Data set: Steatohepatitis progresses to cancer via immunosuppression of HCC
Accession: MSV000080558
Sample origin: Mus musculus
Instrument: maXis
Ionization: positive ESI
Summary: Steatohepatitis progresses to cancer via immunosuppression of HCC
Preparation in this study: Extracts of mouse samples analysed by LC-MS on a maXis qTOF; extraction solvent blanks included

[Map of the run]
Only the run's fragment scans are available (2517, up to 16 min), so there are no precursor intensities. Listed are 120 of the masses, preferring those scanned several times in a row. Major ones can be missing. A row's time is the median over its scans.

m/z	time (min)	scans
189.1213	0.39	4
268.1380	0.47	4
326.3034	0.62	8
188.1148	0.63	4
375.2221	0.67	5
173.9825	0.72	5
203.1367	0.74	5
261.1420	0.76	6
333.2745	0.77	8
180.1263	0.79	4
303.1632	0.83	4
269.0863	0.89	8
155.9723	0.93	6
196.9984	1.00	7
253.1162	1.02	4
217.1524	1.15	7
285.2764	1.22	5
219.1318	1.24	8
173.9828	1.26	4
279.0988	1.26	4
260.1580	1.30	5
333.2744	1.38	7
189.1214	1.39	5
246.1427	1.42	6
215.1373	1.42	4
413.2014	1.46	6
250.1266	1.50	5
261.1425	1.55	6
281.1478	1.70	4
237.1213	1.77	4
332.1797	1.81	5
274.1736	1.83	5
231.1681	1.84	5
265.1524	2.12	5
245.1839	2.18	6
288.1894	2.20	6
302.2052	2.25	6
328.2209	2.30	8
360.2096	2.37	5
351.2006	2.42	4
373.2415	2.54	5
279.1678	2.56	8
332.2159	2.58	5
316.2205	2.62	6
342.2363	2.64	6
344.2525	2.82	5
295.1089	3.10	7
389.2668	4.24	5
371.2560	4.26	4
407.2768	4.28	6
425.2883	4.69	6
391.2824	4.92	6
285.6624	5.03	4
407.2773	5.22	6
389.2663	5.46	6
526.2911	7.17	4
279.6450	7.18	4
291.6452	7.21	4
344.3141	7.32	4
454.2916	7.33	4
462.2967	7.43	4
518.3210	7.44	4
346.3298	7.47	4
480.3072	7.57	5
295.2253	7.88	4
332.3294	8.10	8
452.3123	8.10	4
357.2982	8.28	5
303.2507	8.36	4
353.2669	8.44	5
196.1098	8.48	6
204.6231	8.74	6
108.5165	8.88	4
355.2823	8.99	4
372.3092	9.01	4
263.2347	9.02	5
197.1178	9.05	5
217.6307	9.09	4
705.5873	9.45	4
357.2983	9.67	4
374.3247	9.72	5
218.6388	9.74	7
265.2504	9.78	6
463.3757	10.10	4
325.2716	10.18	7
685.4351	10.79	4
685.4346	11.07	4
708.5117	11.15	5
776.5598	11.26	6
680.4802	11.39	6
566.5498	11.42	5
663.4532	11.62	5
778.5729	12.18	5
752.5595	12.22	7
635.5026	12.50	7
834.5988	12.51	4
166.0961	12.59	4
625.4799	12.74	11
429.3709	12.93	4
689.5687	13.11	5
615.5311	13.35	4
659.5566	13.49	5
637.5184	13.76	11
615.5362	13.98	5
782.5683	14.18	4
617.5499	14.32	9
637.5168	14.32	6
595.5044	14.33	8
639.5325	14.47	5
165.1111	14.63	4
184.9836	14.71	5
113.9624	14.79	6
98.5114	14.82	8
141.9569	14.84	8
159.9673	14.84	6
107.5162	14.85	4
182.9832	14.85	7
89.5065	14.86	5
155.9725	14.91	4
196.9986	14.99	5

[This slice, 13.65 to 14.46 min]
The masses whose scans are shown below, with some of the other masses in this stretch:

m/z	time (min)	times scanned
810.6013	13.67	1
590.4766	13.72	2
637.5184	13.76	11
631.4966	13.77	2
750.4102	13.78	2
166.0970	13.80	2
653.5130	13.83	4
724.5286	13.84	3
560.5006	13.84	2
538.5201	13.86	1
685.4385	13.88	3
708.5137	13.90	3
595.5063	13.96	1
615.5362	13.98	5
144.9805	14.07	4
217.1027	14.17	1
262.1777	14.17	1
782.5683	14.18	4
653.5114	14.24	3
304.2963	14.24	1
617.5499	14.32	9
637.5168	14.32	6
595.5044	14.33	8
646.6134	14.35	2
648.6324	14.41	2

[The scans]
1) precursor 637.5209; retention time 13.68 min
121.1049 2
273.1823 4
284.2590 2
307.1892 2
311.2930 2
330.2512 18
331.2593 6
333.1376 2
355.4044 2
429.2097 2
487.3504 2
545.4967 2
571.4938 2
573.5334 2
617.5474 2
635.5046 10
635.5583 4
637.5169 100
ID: Tentative composition C40H70NaO4+. This ion alone may not settle the call.
Peak formulas, by exact mass: 637.5169 C40H70NaO4+ (precursor) | 311.2930 C20H39O2+ | 307.1892 C18H27O4+

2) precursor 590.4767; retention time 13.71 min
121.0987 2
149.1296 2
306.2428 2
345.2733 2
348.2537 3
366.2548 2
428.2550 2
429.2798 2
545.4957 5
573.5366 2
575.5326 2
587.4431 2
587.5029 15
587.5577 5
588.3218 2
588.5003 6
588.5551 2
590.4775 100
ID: Tentative composition C36H64NO5+. A better scan would help confirm this.

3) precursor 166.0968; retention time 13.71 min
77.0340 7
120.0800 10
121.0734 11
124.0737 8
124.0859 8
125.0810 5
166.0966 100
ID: Ion C8H12N3O+, likely [M+H]+ of C8H11N3O; structure open. A better scan would help confirm this.
Peak formulas, by exact mass: 166.0966 C8H12N3O+ (precursor) | 124.0859 C6H10N3+ | 124.0737 C7H10NO+ | 121.0734 C7H9N2+

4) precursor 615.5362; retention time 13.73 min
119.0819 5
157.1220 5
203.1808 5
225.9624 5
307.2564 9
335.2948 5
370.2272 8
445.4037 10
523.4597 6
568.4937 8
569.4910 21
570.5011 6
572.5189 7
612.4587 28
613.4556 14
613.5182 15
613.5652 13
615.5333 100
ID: Tentative composition C40H71O4+. A better scan would help confirm this.

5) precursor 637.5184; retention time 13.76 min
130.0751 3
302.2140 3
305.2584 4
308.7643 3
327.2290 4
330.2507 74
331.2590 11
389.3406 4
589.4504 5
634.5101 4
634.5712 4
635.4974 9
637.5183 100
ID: Tentative composition C40H70NaO4+. This ion alone may not settle the call.
Peak formulas, by exact mass: 637.5183 C40H70NaO4+ (precursor) | 389.3406 C26H45O2+

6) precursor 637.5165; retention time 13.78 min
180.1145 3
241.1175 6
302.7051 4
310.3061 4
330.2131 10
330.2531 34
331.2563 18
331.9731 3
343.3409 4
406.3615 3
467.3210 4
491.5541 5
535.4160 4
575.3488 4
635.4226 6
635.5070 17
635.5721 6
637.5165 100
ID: Tentative composition C40H70NaO4+. This ion alone may not settle the call.
Peak formulas, by exact mass: 637.5165 C40H70NaO4+ (precursor) | 331.2563 C20H36NaO2+ | 241.1175 C14H18NaO2+

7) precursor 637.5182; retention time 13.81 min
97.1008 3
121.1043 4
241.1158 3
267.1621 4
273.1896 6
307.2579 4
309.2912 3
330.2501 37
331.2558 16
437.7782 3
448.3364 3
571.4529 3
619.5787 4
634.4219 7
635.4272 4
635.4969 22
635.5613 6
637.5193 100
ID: Small ions: 97.1008 C7H13+.

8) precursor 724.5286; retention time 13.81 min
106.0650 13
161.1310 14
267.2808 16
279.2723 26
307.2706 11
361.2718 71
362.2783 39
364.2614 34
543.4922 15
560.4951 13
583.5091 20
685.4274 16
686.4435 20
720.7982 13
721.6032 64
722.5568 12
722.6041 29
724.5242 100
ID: Tentatively the lipid PE O-36:5 (C41H74NO7P, [M+H]+).

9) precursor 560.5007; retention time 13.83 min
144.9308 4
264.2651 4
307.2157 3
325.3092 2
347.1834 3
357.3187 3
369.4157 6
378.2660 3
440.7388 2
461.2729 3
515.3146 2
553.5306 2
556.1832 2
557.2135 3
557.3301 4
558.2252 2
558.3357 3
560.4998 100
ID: Tentative composition C36H66NO3+. A better scan would help confirm this.

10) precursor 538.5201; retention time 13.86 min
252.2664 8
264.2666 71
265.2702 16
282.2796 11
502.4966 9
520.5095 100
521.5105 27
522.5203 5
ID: Level 3: Cer 18:1;O2/16:0 | C34H67NO3 | [M+H]+. Double-bond positions are not determined.
Peak formulas, by exact mass: 520.5095 C34H66NO2+ | 502.4966 C34H64NO+ | 264.2666 C18H34N+ | 252.2664 C17H34N+

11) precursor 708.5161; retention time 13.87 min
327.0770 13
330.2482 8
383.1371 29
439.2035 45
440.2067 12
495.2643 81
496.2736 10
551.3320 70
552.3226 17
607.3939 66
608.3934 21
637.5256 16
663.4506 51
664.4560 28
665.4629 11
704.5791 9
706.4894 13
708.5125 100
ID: Neutral losses: C2H7N to 663.4506. Tentative formulas, best first: C37H75NO9P+, score 0.30.

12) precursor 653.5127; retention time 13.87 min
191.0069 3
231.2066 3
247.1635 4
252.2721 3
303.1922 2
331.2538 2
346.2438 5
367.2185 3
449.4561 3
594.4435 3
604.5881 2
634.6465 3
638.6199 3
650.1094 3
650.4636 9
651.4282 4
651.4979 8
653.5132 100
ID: Tentative composition C40H70NaO5+. This ion alone may not settle the call.

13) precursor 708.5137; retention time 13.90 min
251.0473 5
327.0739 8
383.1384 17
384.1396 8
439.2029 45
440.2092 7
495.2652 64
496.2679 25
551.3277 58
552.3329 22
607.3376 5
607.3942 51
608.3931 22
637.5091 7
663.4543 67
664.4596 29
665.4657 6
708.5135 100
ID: Neutral losses: C2H7N to 663.4543. Tentative formulas, best first: C37H75NO9P+, score 0.41; C44H70NO6+, score 0.10.

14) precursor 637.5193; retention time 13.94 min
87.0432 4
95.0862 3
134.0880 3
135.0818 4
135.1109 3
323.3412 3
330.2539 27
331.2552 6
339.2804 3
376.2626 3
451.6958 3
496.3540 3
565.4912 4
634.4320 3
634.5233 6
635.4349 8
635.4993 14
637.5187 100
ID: Small ions: 95.0862 C7H11+, 87.0432 C4H7O2+.

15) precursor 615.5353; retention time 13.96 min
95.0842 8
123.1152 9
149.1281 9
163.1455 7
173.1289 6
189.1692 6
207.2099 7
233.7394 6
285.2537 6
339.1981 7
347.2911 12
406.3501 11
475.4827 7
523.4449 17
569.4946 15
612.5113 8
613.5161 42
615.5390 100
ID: Neutral losses: C2H6O to 569.4946.

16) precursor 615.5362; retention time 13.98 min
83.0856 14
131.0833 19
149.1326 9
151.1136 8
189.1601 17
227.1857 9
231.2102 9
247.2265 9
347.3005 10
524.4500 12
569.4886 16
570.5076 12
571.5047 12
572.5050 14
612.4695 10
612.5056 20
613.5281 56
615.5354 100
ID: Tentative composition C40H71O4+. A better scan would help confirm this.

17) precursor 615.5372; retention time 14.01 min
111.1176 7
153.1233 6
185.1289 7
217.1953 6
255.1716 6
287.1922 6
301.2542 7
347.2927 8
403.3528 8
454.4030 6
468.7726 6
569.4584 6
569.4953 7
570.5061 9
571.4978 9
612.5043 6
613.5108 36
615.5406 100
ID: Neutral losses: C2H6O to 569.4953.

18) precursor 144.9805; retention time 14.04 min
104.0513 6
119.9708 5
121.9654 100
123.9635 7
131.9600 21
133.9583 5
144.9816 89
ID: Likely inorganic or metal-containing ion.

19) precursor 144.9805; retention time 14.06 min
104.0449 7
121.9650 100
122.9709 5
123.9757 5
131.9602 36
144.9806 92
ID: Likely inorganic or metal-containing ion.

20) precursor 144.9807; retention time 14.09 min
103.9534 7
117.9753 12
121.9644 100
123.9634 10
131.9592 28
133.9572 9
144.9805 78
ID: Likely inorganic or metal-containing ion.

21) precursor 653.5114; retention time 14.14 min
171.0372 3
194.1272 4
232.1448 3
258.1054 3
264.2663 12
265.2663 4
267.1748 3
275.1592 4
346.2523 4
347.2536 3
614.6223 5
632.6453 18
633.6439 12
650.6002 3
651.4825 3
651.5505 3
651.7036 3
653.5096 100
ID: Tentative composition C40H70NaO5+. This ion alone may not settle the call.

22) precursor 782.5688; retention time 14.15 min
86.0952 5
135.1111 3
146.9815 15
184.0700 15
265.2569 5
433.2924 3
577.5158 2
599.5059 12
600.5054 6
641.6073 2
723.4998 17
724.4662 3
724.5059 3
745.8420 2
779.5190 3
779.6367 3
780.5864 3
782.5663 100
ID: Tentative composition C44H81NO8P+.

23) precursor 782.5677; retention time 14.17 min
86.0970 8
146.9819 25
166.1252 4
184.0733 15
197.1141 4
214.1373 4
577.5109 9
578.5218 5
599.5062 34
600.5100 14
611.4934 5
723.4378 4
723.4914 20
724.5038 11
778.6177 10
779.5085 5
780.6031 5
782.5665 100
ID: Tentatively the lipid PC O-34:2;O (C42H82NO8P, [M+Na]+).
Peak formulas, by exact mass: 782.5665 C42H82NNaO8P+ (precursor) | 723.4914 C39H73NaO8P+ | 214.1373 C9H21NNaO3+ | 86.0970 C5H12N+

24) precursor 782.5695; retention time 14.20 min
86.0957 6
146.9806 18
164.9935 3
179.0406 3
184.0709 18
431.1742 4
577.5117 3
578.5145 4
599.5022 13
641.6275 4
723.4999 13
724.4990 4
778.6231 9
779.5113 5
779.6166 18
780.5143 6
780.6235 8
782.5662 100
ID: Tentative composition C42H82NNaO8P+. Likely class: Glycerophospholipids.
Peak formulas, by exact mass: 782.5662 C42H82NNaO8P+ (precursor) | 431.1742 C18H33NaO8P+ | 146.9806 C2H5NaO4P+ | 86.0957 C5H12N+

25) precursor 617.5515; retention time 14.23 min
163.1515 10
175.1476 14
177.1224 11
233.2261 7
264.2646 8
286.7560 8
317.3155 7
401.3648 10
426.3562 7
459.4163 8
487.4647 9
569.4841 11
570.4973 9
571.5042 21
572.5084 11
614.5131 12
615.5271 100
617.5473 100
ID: Neutral losses: C2H6O to 571.5042.

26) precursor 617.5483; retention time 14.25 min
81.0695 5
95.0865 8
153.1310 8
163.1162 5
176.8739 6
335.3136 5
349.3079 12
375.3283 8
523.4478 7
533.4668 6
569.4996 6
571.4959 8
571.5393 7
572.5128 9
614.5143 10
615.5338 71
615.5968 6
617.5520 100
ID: Neutral losses: CH2O2 to 571.5393. Small ions: 81.0695 C6H9+.

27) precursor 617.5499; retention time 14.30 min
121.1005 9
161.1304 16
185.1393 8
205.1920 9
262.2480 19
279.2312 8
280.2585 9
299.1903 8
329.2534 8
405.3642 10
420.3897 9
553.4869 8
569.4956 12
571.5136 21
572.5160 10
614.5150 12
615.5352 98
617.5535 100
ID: Small ions: 121.1005 C9H13+.

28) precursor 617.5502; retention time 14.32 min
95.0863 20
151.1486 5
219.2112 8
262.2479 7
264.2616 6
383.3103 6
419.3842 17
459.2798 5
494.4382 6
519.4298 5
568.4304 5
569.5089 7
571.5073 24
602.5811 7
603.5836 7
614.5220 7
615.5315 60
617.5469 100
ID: Tentative composition C40H73O4+.

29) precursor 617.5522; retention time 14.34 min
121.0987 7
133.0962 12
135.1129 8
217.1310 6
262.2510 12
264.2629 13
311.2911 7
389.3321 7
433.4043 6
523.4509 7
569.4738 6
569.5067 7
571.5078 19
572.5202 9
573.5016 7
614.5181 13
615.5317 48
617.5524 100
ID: Neutral losses: C2H6O to 571.5078.

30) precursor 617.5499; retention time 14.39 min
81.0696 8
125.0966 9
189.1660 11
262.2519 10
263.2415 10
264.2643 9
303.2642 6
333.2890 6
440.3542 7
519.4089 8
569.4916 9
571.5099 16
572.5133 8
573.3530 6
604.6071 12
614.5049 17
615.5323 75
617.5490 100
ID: Neutral losses: C2H6O to 571.5099. Small ions: 125.0966 C8H13O+, 81.0696 C6H9+.

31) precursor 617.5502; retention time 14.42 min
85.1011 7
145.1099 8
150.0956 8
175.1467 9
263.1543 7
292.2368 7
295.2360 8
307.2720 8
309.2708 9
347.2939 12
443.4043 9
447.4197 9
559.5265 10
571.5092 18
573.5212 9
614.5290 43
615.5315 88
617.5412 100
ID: Neutral losses: C2H6O to 571.5092. Small ions: 85.1011 C6H13+.

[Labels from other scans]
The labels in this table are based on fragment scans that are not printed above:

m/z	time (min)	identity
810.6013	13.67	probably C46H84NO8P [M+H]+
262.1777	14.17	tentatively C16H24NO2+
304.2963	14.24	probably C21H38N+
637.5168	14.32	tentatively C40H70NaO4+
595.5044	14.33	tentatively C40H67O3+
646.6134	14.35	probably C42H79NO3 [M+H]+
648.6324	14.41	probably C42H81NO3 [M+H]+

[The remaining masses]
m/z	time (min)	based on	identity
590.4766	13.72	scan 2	tentatively C36H64NO5+
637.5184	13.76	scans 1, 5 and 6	tentatively C40H70NaO4+
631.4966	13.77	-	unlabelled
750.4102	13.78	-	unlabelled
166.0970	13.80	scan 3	probably C8H11N3O [M+H]+
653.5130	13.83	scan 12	tentatively C40H70NaO5+
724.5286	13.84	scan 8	tentatively PE O-36:5, C41H74NO7P [M+H]+
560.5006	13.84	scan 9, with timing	tentatively C36H66NO3+, though it may just be [M+Na]+ of the molecule that gives 538.5201 (Cer 18:1;O2/16:0)
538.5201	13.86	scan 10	Cer 18:1;O2/16:0, C34H67NO3 [M+H]+
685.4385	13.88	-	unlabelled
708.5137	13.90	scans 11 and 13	unlabelled
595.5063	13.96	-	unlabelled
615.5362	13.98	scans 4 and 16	tentatively C40H71O4+
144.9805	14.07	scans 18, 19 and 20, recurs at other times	probably an inorganic or metal-containing ion (perhaps background, or a peak's tail)
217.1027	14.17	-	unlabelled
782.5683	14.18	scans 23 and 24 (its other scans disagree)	tentatively PC O-34:2;O, C42H82NO8P [M+Na]+
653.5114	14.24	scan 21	tentatively C40H70NaO5+
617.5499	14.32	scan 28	tentatively C40H73O4+